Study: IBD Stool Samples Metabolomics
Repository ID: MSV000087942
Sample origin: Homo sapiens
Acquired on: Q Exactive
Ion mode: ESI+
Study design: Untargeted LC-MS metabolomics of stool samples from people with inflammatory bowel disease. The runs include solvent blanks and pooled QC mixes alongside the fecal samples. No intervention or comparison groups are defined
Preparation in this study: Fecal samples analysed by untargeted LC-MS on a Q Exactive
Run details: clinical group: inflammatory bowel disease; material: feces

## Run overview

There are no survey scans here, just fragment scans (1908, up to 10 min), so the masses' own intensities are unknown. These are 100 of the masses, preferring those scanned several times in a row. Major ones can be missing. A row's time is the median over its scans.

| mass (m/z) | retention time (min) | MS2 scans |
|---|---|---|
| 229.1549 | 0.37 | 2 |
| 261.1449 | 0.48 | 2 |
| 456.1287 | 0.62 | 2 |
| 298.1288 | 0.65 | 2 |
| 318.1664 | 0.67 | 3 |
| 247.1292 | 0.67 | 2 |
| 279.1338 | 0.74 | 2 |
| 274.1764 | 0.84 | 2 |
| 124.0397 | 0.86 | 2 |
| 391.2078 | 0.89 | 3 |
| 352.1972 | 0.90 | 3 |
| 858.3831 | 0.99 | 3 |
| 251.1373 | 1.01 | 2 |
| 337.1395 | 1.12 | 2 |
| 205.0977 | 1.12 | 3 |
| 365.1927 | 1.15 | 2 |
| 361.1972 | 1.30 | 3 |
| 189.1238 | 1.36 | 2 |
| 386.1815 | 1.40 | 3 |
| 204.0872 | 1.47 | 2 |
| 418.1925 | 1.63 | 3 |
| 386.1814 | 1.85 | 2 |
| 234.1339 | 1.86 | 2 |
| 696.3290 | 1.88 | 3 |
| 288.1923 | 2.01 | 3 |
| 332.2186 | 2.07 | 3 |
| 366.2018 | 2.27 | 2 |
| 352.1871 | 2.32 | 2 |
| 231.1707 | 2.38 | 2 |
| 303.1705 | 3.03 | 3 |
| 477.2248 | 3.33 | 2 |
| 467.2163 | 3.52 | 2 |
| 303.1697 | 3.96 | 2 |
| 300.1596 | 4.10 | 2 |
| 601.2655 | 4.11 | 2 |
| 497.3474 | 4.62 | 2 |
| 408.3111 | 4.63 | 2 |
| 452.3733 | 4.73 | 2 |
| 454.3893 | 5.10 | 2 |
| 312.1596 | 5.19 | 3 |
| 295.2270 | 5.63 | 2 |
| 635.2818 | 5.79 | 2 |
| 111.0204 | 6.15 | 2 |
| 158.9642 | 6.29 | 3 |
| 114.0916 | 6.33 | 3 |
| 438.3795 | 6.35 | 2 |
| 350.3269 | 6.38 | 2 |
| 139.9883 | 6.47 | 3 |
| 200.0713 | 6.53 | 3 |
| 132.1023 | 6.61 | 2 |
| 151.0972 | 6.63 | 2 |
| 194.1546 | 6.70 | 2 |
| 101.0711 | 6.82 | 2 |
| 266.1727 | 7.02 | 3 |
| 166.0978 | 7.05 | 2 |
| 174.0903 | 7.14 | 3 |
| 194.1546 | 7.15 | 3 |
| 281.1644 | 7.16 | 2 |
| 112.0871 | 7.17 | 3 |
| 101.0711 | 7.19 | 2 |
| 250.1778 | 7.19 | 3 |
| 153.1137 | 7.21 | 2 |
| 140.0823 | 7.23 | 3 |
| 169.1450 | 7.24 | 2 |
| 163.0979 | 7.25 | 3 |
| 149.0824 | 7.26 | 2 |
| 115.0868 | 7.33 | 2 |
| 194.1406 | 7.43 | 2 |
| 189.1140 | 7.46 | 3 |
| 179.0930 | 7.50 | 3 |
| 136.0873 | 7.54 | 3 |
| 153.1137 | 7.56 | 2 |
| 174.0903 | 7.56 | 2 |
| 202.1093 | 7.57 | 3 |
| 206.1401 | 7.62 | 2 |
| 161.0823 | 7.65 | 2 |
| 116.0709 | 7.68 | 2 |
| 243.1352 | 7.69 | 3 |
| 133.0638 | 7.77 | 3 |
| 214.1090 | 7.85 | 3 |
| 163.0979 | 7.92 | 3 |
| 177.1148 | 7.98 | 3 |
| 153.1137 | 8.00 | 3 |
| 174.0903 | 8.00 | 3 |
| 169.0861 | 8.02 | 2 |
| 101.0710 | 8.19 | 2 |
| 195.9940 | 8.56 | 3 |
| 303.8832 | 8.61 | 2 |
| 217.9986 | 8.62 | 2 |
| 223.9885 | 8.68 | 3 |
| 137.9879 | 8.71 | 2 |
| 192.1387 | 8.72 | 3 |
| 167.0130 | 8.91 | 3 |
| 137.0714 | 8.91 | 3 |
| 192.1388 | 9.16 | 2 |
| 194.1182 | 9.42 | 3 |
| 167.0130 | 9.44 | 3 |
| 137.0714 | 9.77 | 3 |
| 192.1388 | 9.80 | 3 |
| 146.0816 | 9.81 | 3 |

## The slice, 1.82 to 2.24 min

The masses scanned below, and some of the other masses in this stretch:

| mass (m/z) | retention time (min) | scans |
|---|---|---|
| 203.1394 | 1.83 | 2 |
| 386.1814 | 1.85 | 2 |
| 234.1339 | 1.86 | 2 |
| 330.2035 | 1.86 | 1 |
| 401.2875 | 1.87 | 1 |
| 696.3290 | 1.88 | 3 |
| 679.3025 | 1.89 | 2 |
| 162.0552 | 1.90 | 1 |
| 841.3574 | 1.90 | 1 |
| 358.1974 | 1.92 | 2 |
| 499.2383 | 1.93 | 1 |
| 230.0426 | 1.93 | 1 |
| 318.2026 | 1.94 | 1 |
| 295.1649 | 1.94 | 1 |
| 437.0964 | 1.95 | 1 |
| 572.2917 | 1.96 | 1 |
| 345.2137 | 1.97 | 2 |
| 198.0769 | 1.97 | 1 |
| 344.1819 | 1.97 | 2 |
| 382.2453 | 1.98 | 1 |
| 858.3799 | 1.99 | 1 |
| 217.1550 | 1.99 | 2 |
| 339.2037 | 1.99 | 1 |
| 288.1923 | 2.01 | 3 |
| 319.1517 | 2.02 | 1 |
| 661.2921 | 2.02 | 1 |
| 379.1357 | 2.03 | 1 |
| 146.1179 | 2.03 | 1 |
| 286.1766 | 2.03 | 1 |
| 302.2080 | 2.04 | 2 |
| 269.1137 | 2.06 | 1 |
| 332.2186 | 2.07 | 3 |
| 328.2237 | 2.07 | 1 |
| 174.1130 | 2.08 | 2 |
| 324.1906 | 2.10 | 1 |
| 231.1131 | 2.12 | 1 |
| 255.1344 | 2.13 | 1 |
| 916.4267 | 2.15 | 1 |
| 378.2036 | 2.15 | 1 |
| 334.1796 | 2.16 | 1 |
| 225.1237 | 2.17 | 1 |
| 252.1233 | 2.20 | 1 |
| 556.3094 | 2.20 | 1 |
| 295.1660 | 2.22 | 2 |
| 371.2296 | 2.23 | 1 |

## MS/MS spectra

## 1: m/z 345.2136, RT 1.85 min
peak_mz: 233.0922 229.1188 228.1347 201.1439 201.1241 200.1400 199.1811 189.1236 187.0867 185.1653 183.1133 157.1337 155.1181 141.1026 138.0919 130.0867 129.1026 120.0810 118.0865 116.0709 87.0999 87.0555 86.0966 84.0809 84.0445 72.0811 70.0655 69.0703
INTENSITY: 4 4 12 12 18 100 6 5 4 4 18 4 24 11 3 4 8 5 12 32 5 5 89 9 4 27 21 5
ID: [M+H]+ of C15H28N4O5; a weak lead is Asn-Ile-Val, CCC(C)C(NC(=O)C(N)CC(N)=O)C(=O)NC(C(=O)O)C(C)C or something close to it. (p = 0.52).
Chance of each structure for C15H28N4O5 [M+H]+:
- 29% Asn-Ile-Val, CCC(C)C(NC(=O)C(N)CC(N)=O)C(=O)NC(C(=O)O)C(C)C
- 7% Asn-Leu-Val, CC(C)CC(NC(=O)C(N)CC(N)=O)C(=O)NC(C(=O)O)C(C)C
- 64% none of these
Peak assignments:
- m/z 228.1347 C10H18N3O3+
- m/z 201.1241 C9H17N2O3+
- m/z 200.1400 C9H18N3O2+
- m/z 199.1811 C11H23N2O+
- m/z 189.1236 C8H17N2O3+
- m/z 183.1133 C9H15N2O2+
- m/z 157.1337 C8H17N2O+
- m/z 155.1181 C8H15N2O+
- m/z 141.1026 C7H13N2O+
- m/z 129.1026 C6H13N2O+
- m/z 120.0810 C8H10N+
- m/z 118.0865 C5H12NO2+
- m/z 116.0709 C5H10NO2+
- m/z 87.0555 C3H7N2O+
- m/z 86.0966 C5H12N+
- m/z 84.0809 C5H10N+
- m/z 72.0811 C4H10N+
- m/z 70.0655 C4H8N+
- m/z 69.0703 C5H9+

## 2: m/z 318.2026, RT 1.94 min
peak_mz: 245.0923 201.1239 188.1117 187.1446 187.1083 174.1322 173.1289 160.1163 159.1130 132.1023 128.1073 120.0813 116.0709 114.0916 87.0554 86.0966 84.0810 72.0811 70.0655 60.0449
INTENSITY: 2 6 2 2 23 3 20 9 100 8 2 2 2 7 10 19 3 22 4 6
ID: Likely formula C14H27N3O5 ([M+H]+, ion C14H28N3O5+). (p = 0.99). Class: Carboxylic acids and derivatives.
Chance of each structure for C14H27N3O5 [M+H]+:
- 20% Ser-Val-Ile, CCC(C)C(NC(=O)C(NC(=O)C(N)CO)C(C)C)C(=O)O
- 15% Ser-Val-Leu, CC(C)CC(NC(=O)C(NC(=O)C(N)CO)C(C)C)C(=O)O
- 7% Ser-Leu-Val, CC(C)CC(NC(=O)C(N)CO)C(=O)NC(C(=O)O)C(C)C
- 58% none of these
Peak assignments:
- m/z 201.1239 C9H17N2O3+
- m/z 187.1083 C8H15N2O3+
- m/z 173.1289 C8H17N2O2+
- m/z 159.1130 C7H15N2O2+
- m/z 132.1023 C6H14NO2+
- m/z 114.0916 C6H12NO+
- m/z 87.0554 C3H7N2O+
- m/z 86.0966 C5H12N+
- m/z 72.0811 C4H10N+
- m/z 60.0449 C2H6NO+

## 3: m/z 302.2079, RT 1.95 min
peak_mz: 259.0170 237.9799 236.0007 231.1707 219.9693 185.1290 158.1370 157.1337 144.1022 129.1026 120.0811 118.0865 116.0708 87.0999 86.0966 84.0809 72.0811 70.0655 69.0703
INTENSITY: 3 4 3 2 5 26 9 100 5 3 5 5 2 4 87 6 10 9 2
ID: [M+H]+ of C14H27N3O4; a weak lead is Ala-Ile-Val, CCC(C)C(NC(=O)C(C)N)C(=O)NC(C(=O)O)C(C)C or something close to it. (p = 0.56).
Peak assignments:
- m/z 185.1290 C9H17N2O2+
- m/z 157.1337 C8H17N2O+
- m/z 144.1022 C7H14NO2+
- m/z 120.0811 C8H10N+
- m/z 118.0865 C5H12NO2+
- m/z 86.0966 C5H12N+
- m/z 84.0809 C5H10N+
- m/z 72.0811 C4H10N+
- m/z 70.0655 C4H8N+

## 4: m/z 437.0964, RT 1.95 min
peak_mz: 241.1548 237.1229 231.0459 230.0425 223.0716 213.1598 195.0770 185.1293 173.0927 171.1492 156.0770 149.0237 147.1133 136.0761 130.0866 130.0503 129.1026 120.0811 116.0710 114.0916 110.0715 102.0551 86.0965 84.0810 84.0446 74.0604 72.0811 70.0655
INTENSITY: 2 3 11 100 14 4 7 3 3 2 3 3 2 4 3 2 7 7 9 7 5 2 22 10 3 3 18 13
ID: Formula candidates: C15H22N2O11P+ 0.51. The first would be C15H21N2O11P as [M+H]+. If C15H22N2O11P+: fragments: 230.0425 C5H13NO7P+, 223.0716 C10H11N2O4+, 195.0770 C9H11N2O3+, 136.0761 C8H10NO+, 129.1026 C6H13N2O+, 120.0811 C8H10N+, 116.0710 C5H10NO2+, 114.0916 C6H12NO+, 86.0965 C5H12N+, 84.0810 C5H10N+, 72.0811 C4H10N+, 70.0655 C4H8N+.

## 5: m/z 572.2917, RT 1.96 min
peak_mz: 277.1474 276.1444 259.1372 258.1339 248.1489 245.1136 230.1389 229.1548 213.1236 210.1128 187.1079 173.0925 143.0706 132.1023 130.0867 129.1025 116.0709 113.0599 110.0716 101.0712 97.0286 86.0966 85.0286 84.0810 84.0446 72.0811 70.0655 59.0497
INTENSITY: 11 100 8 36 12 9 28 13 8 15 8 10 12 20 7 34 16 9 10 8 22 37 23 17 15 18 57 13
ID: Small ions: 173.0925 C7H13N2O3+, 143.0706 C7H11O3+, 132.1023 C6H14NO2+, 130.0867 C6H12NO2+, 129.1025 C6H13N2O+, 116.0709 C5H10NO2+, 113.0599 C6H9O2+, 110.0716 C5H8N3+, 101.0712 C4H9N2O+, 97.0286 C5H5O2+, 86.0966 C5H12N+, 85.0286 C4H5O2+, 84.0810 C5H10N+, 84.0446 C4H6NO+, 72.0811 C4H10N+, 70.0655 C4H8N+, 59.0497 C3H7O+.

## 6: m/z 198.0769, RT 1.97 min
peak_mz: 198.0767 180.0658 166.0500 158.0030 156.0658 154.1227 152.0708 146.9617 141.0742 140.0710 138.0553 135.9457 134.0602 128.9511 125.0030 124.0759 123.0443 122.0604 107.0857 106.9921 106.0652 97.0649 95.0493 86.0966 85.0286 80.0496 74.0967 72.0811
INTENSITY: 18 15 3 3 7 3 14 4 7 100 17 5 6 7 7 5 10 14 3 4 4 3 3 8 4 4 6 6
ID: Likely formula C9H11NO4 ([M+H]+, ion C9H12NO4+). (p = 0.83).
Peak assignments:
- m/z 198.0767 C9H12NO4+ precursor
- m/z 180.0658 C9H10NO3+ (H2O lost)
- m/z 156.0658 C7H10NO3+ (C2H2O lost)
- m/z 152.0708 C8H10NO2+ (CH2O2 lost)
- m/z 140.0710 C7H10NO2+ (C2H2O2 lost)
- m/z 138.0553 C7H8NO2+ (C2H4O2 lost)
- m/z 134.0602 C8H8NO+ (CH2O2 + H2O lost)
- m/z 124.0759 C7H10NO+ (C2H2O3 lost)
- m/z 123.0443 C7H7O2+ (C2H5NO2 lost)
- m/z 122.0604 C7H8NO+ (C2H4O3 lost)
- m/z 85.0286 C4H5O2+

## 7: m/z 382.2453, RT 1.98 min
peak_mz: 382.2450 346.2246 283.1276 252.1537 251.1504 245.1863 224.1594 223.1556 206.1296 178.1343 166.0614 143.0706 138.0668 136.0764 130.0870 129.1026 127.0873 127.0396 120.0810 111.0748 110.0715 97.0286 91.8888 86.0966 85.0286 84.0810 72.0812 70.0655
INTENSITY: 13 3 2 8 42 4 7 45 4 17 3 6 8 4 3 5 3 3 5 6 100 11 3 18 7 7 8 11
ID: Likely formula C18H31N5O4 ([M+H]+, ion C18H32N5O4+). (p = 0.97). Class: Polypeptides.
Chance of each structure for C18H31N5O4 [M+H]+:
- 16% CC(C)CC(NC(=O)C(CC(C)C)NC(=O)C(N)Cc1cnc[nH]1)C(=O)O
- 8% CCC(C)C(NC(=O)C(CC(C)C)NC(=O)C(N)Cc1cnc[nH]1)C(=O)O
- 8% CCC(C)C(NC(=O)C(NC(=O)C(N)Cc1cnc[nH]1)C(C)CC)C(=O)O
- 6% CCC(C)C(NC(=O)C(N)Cc1cnc[nH]1)C(=O)NC(CC(C)C)C(=O)O
- 62% none of these
Peak assignments:
- m/z 382.2450 C18H32N5O4+ precursor
- m/z 251.1504 C12H19N4O2+
- m/z 245.1863 C12H25N2O3+
- m/z 223.1556 C11H19N4O+
- m/z 178.1343 C10H16N3+
- m/z 143.0706 C7H11O3+
- m/z 138.0668 C6H8N3O+
- m/z 129.1026 C6H13N2O+
- m/z 120.0810 C8H10N+
- m/z 110.0715 C5H8N3+
- m/z 97.0286 C5H5O2+
- m/z 86.0966 C5H12N+
- m/z 85.0286 C4H5O2+
- m/z 84.0810 C5H10N+
- m/z 72.0812 C4H10N+
- m/z 70.0655 C4H8N+

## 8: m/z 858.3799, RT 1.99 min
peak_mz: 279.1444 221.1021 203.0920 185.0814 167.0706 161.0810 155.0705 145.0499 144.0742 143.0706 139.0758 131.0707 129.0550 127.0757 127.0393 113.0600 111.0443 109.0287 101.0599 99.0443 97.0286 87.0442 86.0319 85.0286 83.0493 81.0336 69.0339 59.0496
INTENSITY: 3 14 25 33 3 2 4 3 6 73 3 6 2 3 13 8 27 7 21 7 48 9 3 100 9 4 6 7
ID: Tentative composition C33H64NO24+. (p = 0.58).
Peak assignments:
- m/z 221.1021 C9H17O6+
- m/z 203.0920 C9H15O5+
- m/z 185.0814 C9H13O4+
- m/z 155.0705 C8H11O3+
- m/z 143.0706 C7H11O3+
- m/z 131.0707 C6H11O3+
- m/z 127.0393 C6H7O3+
- m/z 113.0600 C6H9O2+
- m/z 111.0443 C6H7O2+
- m/z 109.0287 C6H5O2+
- m/z 101.0599 C5H9O2+
- m/z 99.0443 C5H7O2+
- m/z 97.0286 C5H5O2+
- m/z 87.0442 C4H7O2+
- m/z 85.0286 C4H5O2+
- m/z 83.0493 C5H7O+
- m/z 69.0339 C4H5O+
- m/z 59.0496 C3H7O+

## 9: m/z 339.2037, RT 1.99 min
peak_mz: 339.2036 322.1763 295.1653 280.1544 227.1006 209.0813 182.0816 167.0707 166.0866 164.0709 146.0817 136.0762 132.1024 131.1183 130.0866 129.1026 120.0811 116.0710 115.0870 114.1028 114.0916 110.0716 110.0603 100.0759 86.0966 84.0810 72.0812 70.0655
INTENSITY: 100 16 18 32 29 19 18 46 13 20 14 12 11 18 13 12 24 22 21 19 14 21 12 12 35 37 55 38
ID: Tentative composition C16H27N4O4+. (p = 0.71).
Peak assignments:
- m/z 339.2036 C16H27N4O4+ precursor
- m/z 322.1763 C16H24N3O4+ (NH3 lost)
- m/z 295.1653 C15H23N2O4+ (CH4N2 lost)
- m/z 280.1544 C15H22NO4+ (CH5N3 lost)
- m/z 209.0813 C11H13O4+
- m/z 182.0816 C9H12NO3+
- m/z 167.0707 C9H11O3+
- m/z 166.0866 C9H12NO2+
- m/z 164.0709 C9H10NO2+
- m/z 146.0817 C6H12NO3+
- m/z 136.0762 C8H10NO+
- m/z 132.1024 C6H14NO2+
- m/z 131.1183 C6H15N2O+
- m/z 130.0866 C6H12NO2+
- m/z 129.1026 C6H13N2O+
- m/z 120.0811 C8H10N+
- m/z 116.0710 C5H10NO2+
- m/z 115.0870 C5H11N2O+
- m/z 114.1028 C5H12N3+
- m/z 114.0916 C6H12NO+
- m/z 110.0716 C5H8N3+
- m/z 110.0603 C6H8NO+
- m/z 100.0759 C5H10NO+
- m/z 86.0966 C5H12N+
- m/z 84.0810 C5H10N+
- m/z 72.0812 C4H10N+
- m/z 70.0655 C4H8N+

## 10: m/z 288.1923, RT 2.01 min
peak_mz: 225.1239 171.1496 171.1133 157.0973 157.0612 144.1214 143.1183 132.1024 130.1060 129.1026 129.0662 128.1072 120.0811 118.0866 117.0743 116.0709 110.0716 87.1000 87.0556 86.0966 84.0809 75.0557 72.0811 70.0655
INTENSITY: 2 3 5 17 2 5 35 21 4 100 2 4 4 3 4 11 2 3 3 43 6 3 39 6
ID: Likely formula C13H25N3O4 ([M+H]+, ion C13H26N3O4+). (p = 0.95).
Chance of each structure for C13H25N3O4 [M+H]+:
- 32% Gly-Val-Leu, CC(C)CC(NC(=O)C(NC(=O)CN)C(C)C)C(=O)O
- 7% Gly-Val-Ile, CCC(C)C(NC(=O)C(NC(=O)CN)C(C)C)C(=O)O
- 61% none of these
Peak assignments:
- m/z 171.1133 C8H15N2O2+
- m/z 157.0973 C7H13N2O2+
- m/z 143.1183 C7H15N2O+
- m/z 132.1024 C6H14NO2+
- m/z 129.1026 C6H13N2O+
- m/z 116.0709 C5H10NO2+
- m/z 86.0966 C5H12N+
- m/z 84.0809 C5H10N+
- m/z 72.0811 C4H10N+
- m/z 70.0655 C4H8N+

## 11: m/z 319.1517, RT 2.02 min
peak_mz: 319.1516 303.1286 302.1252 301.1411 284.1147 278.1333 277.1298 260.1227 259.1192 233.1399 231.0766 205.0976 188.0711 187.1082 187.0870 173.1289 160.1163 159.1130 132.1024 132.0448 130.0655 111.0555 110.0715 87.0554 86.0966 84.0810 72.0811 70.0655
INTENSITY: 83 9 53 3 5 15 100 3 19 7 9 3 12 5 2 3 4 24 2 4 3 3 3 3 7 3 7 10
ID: Tentative composition C14H19N6O3+. (p = 0.77).
Peak assignments:
- m/z 319.1516 C14H19N6O3+ precursor
- m/z 302.1252 C14H16N5O3+ (NH3 lost)
- m/z 284.1147 C14H14N5O2+ (H2O + NH3 lost)
- m/z 277.1298 C13H17N4O3+ (CH2N2 lost)
- m/z 259.1192 C13H15N4O2+ (CH4N2O lost)
- m/z 233.1399 C12H17N4O+ (C2H2N2O2 lost)
- m/z 231.0766 C12H11N2O3+ (C2H8N4 lost)
- m/z 188.0711 C11H10NO2+
- m/z 187.1082 C8H15N2O3+
- m/z 159.1130 C7H15N2O2+
- m/z 86.0966 C5H12N+
- m/z 72.0811 C4H10N+
- m/z 70.0655 C4H8N+

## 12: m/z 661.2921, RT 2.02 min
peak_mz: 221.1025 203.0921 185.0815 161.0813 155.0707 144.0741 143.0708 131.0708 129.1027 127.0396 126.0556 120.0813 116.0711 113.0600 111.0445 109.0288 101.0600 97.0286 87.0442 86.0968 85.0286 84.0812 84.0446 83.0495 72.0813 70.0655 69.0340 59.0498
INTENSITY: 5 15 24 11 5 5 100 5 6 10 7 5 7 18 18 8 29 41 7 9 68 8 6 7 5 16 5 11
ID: Formula candidates: C40H41N2O7+ 0.20. Small ions: 161.0813 C7H13O4+, 155.0707 C8H11O3+, 143.0708 C7H11O3+, 131.0708 C6H11O3+, 129.1027 C6H13N2O+, 127.0396 C6H7O3+, 126.0556 C6H8NO2+, 120.0813 C8H10N+, 116.0711 C5H10NO2+, 113.0600 C6H9O2+, 111.0445 C6H7O2+, 109.0288 C6H5O2+, 101.0600 C5H9O2+, 97.0286 C5H5O2+, 87.0442 C4H7O2+, 86.0968 C5H12N+, 85.0286 C4H5O2+, 84.0812 C5H10N+, 84.0446 C4H6NO+, 83.0495 C5H7O+, 70.0655 C4H8N+, 69.0340 C4H5O+, 59.0498 C3H7O+.

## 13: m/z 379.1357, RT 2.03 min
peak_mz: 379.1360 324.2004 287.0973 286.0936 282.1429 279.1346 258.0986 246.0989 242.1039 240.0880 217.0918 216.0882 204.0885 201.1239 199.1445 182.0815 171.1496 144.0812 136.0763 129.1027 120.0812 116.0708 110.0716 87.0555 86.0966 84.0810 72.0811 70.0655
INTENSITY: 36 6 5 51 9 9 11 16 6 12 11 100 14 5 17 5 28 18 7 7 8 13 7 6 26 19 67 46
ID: Formula candidates: C15H27N2O5S2+ 0.83. The first would be C15H26N2O5S2 as [M+H]+. If C15H27N2O5S2+: fragment formulas: 286.0936 C13H20NO2S2+, 279.1346 C14H19N2O4+, 258.0986 C12H20NOS2+, 246.0989 C11H20NOS2+, 242.1039 C12H20NS2+, 216.0882 C10H18NS2+, 204.0885 C9H18NS2+, 201.1239 C9H17N2O3+, 199.1445 C10H19N2O2+, 182.0815 C9H12NO3+, 171.1496 C9H19N2O+, 144.0812 C10H10N+, 136.0763 C8H10NO+, 129.1027 C6H13N2O+, 120.0812 C8H10N+, 116.0708 C5H10NO2+, 87.0555 C3H7N2O+, 86.0966 C5H12N+, 84.0810 C5H10N+, 72.0811 C4H10N+, 70.0655 C4H8N+.

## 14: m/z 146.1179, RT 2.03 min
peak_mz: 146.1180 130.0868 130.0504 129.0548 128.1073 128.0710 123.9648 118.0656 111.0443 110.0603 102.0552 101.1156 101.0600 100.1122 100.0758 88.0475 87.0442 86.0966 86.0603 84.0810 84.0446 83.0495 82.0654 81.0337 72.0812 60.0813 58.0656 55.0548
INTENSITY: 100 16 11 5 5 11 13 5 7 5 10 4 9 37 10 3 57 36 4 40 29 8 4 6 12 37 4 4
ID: Ion formula C7H16NO2+; adduct and structure open. (p = 1.00).
Peak assignments:
- m/z 146.1180 C7H16NO2+ precursor
- m/z 130.0868 C6H12NO2+ (CH4 lost)
- m/z 128.1073 C7H14NO+ (H2O lost)
- m/z 102.0552 C4H8NO2+ (C3H8 lost)
- m/z 101.0600 C5H9O2+ (C2H7N lost)
- m/z 100.1122 C6H14N+ (CH2O2 lost)
- m/z 100.0758 C5H10NO+ (C2H6O lost)
- m/z 87.0442 C4H7O2+ (C3H9N lost)
- m/z 86.0966 C5H12N+ (C2H4O2 lost)
- m/z 86.0603 C4H8NO+ (C3H8O lost)
- m/z 84.0810 C5H10N+ (C2H6O2 lost)
- m/z 84.0446 C4H6NO+
- m/z 83.0495 C5H7O+
- m/z 82.0654 C5H8N+
- m/z 72.0812 C4H10N+ (C3H6O2 lost)
- m/z 60.0813 C3H10N+ (C4H6O2 lost)
- m/z 58.0656 C3H8N+ (C4H8O2 lost)
- m/z 55.0548 C4H7+ (C3H9NO2 lost)

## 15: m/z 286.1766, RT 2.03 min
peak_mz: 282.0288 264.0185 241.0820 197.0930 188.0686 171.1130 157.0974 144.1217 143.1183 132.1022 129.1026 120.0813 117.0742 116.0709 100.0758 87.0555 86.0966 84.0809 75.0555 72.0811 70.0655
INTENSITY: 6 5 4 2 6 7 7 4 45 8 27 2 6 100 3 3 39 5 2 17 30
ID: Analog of Leucylproline (CC(C)CC(N)C(=O)N1CCCC1C(=O)O); mass difference +57.0215, +C2H3NO. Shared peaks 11, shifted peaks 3. Ion C13H24N3O4+, neutral C13H23N3O4. The link is tentative.
Peak assignments:
- m/z 143.1183 C7H15N2O+
- m/z 132.1022 C6H14NO2+
- m/z 129.1026 C6H13N2O+
- m/z 120.0813 C8H10N+
- m/z 116.0709 C5H10NO2+
- m/z 86.0966 C5H12N+
- m/z 84.0809 C5H10N+
- m/z 72.0811 C4H10N+
- m/z 70.0655 C4H8N+

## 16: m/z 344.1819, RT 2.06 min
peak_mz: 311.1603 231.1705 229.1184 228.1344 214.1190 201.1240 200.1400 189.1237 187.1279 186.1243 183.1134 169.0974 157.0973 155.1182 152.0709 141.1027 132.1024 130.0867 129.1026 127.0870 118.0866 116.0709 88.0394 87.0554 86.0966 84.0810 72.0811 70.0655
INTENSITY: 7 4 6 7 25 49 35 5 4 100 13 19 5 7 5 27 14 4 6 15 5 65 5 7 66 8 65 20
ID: [M+H]+ of C15H25N3O6; a weak lead is Asp-Leu-Pro, CC(C)CC(NC(=O)C(N)CC(=O)O)C(=O)N1CCCC1C(=O)O or something close to it. (p = 0.51).
Peak assignments:
- m/z 229.1184 C10H17N2O4+
- m/z 228.1344 C10H18N3O3+
- m/z 214.1190 C9H16N3O3+
- m/z 201.1240 C9H17N2O3+
- m/z 200.1400 C9H18N3O2+
- m/z 189.1237 C8H17N2O3+
- m/z 186.1243 C8H16N3O2+
- m/z 183.1134 C9H15N2O2+
- m/z 169.0974 C8H13N2O2+
- m/z 157.0973 C7H13N2O2+
- m/z 155.1182 C8H15N2O+
- m/z 152.0709 C8H10NO2+
- m/z 141.1027 C7H13N2O+
- m/z 132.1024 C6H14NO2+
- m/z 130.0867 C6H12NO2+
- m/z 129.1026 C6H13N2O+
- m/z 127.0870 C6H11N2O+
- m/z 118.0866 C5H12NO2+
- m/z 116.0709 C5H10NO2+
- m/z 88.0394 C3H6NO2+
- m/z 87.0554 C3H7N2O+
- m/z 86.0966 C5H12N+
- m/z 84.0810 C5H10N+
- m/z 72.0811 C4H10N+
- m/z 70.0655 C4H8N+

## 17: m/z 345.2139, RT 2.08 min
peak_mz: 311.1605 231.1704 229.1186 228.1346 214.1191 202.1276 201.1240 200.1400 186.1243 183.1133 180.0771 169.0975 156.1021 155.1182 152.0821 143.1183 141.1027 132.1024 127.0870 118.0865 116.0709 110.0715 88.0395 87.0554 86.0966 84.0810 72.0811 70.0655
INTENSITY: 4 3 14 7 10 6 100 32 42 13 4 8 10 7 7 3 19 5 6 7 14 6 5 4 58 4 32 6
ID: Likely formula C15H28N4O5 ([M+H]+, ion C15H29N4O5+). (p = 0.98).
Peak assignments:
- m/z 229.1186 C10H17N2O4+
- m/z 228.1346 C10H18N3O3+
- m/z 214.1191 C9H16N3O3+
- m/z 201.1240 C9H17N2O3+
- m/z 200.1400 C9H18N3O2+
- m/z 186.1243 C8H16N3O2+
- m/z 183.1133 C9H15N2O2+
- m/z 180.0771 C8H10N3O2+
- m/z 169.0975 C8H13N2O2+
- m/z 156.1021 C8H14NO2+
- m/z 155.1182 C8H15N2O+
- m/z 152.0821 C7H10N3O+
- m/z 141.1027 C7H13N2O+
- m/z 132.1024 C6H14NO2+
- m/z 127.0870 C6H11N2O+
- m/z 118.0865 C5H12NO2+
- m/z 116.0709 C5H10NO2+
- m/z 110.0715 C5H8N3+
- m/z 88.0395 C3H6NO2+
- m/z 86.0966 C5H12N+
- m/z 72.0811 C4H10N+
- m/z 70.0655 C4H8N+

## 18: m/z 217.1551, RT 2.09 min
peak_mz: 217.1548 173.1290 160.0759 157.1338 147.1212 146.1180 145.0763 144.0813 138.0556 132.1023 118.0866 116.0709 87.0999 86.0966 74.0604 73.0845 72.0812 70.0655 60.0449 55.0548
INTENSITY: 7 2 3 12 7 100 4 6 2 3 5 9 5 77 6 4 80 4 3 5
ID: Likely formula C10H20N2O3 ([M+H]+, ion C10H21N2O3+). (p = 0.98).
Chance of each structure for C10H20N2O3 [M+H]+:
- 17% Valylvaline, CC(C)C(N)C(=O)NC(C(=O)O)C(C)C
- 83% none of these
Peak assignments:
- m/z 217.1548 C10H21N2O3+ precursor
- m/z 157.1338 C8H17N2O+ (C2H4O2 lost)
- m/z 146.1180 C7H16NO2+ (C3H5NO lost)
- m/z 118.0866 C5H12NO2+ (C5H9NO lost)
- m/z 116.0709 C5H10NO2+
- m/z 86.0966 C5H12N+
- m/z 74.0604 C3H8NO+
- m/z 72.0812 C4H10N+
- m/z 55.0548 C4H7+

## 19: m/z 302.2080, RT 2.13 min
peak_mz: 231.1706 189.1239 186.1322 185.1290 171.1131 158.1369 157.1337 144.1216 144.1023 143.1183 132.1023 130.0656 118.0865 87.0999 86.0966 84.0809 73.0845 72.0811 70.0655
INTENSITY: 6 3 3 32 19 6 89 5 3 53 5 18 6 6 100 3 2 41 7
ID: Likely formula C14H27N3O4 ([M+H]+, ion C14H28N3O4+). (p = 1.00).
Peak assignments:
- m/z 231.1706 C11H23N2O3+ (C3H5NO lost)
- m/z 185.1290 C9H17N2O2+
- m/z 171.1131 C8H15N2O2+
- m/z 157.1337 C8H17N2O+
- m/z 143.1183 C7H15N2O+
- m/z 132.1023 C6H14NO2+
- m/z 130.0656 C9H8N+
- m/z 118.0865 C5H12NO2+
- m/z 86.0966 C5H12N+
- m/z 72.0811 C4H10N+
- m/z 70.0655 C4H8N+

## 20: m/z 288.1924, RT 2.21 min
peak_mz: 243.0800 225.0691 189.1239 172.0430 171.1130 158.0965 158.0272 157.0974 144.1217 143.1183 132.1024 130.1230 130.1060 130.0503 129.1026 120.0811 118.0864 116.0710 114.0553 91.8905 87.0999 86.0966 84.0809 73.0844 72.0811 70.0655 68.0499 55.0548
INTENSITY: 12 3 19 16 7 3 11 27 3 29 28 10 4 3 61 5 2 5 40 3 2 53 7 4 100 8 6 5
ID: Likely formula C13H25N3O4 ([M+H]+, ion C13H26N3O4+). (p = 1.00).
Peak assignments:
- m/z 189.1239 C8H17N2O3+ (C5H9NO lost)
- m/z 171.1130 C8H15N2O2+
- m/z 157.0974 C7H13N2O2+
- m/z 143.1183 C7H15N2O+
- m/z 132.1024 C6H14NO2+
- m/z 130.1230 C7H16NO+
- m/z 129.1026 C6H13N2O+
- m/z 120.0811 C8H10N+
- m/z 116.0710 C5H10NO2+
- m/z 114.0553 C5H8NO2+
- m/z 86.0966 C5H12N+
- m/z 84.0809 C5H10N+
- m/z 72.0811 C4H10N+
- m/z 70.0655 C4H8N+
- m/z 68.0499 C4H6N+
- m/z 55.0548 C4H7+

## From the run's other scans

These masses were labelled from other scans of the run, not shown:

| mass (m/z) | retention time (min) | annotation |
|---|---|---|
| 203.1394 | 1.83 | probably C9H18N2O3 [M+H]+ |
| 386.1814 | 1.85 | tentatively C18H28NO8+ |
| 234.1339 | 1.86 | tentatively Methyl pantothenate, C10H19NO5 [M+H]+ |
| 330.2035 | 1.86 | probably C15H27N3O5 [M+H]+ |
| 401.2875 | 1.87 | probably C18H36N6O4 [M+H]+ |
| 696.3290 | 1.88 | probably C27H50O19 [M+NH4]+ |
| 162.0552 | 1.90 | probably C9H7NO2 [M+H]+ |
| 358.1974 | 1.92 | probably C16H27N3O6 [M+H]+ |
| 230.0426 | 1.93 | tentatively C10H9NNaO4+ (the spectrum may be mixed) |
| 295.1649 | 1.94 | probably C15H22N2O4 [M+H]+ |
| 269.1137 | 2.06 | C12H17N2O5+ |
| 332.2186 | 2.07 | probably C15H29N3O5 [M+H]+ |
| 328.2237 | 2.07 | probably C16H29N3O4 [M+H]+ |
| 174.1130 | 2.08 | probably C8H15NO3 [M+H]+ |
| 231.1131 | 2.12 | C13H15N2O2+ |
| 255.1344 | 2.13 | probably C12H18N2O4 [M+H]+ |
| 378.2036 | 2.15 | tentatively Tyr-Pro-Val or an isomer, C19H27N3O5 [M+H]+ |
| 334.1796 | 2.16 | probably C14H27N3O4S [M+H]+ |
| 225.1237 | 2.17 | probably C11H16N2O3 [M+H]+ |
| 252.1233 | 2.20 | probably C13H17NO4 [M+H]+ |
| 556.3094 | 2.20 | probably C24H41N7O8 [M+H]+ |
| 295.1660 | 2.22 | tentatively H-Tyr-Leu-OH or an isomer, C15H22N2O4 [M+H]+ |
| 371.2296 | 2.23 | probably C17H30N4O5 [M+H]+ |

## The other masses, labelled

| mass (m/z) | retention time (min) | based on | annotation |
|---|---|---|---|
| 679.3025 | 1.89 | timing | probably [M+H]+ of the molecule that gives 696.3290 (C27H50O19) |
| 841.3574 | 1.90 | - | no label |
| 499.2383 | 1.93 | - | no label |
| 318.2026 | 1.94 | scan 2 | probably C14H27N3O5 [M+H]+ |
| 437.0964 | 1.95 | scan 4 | no label |
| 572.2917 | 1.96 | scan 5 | no label |
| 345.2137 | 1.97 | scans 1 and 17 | tentatively Asn-Ile-Val or an isomer, C15H28N4O5 [M+H]+ |
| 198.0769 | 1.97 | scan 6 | probably C9H11NO4 [M+H]+ |
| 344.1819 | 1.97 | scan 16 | tentatively Asp-Leu-Pro or an isomer, C15H25N3O6 [M+H]+ |
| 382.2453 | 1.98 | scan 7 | probably C18H31N5O4 [M+H]+ |
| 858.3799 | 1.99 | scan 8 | tentatively C33H64NO24+ |
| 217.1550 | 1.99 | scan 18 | probably C10H20N2O3 [M+H]+ |
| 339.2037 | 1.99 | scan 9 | tentatively C16H27N4O4+ |
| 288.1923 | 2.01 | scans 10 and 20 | probably C13H25N3O4 [M+H]+ |
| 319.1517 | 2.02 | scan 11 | tentatively C14H19N6O3+ |
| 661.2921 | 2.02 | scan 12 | no label |
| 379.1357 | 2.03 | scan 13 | no label |
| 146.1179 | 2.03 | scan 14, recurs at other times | C7H16NO2+ (perhaps background, or a peak's tail) |
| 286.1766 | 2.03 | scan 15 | C13H24N3O4+ |
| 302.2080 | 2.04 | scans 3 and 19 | tentatively Ala-Ile-Val or an isomer, C14H27N3O4 [M+H]+ |
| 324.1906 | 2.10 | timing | probably [M+Na]+ of the molecule that gives 302.2080 (tentatively Ala-Ile-Val or an isomer) |
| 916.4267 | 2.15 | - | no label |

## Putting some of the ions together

- At 1.88 min, 2 masses probably come from one molecule, C27H50O19: 696.3290 [M+NH4]+ and 679.3025 [M+H]+.
- At 2.04 min, 2 masses probably come from one molecule, tentatively Ala-Ile-Val or an isomer (C14H27N3O4): 302.2080 [M+H]+ and 324.1906 [M+Na]+.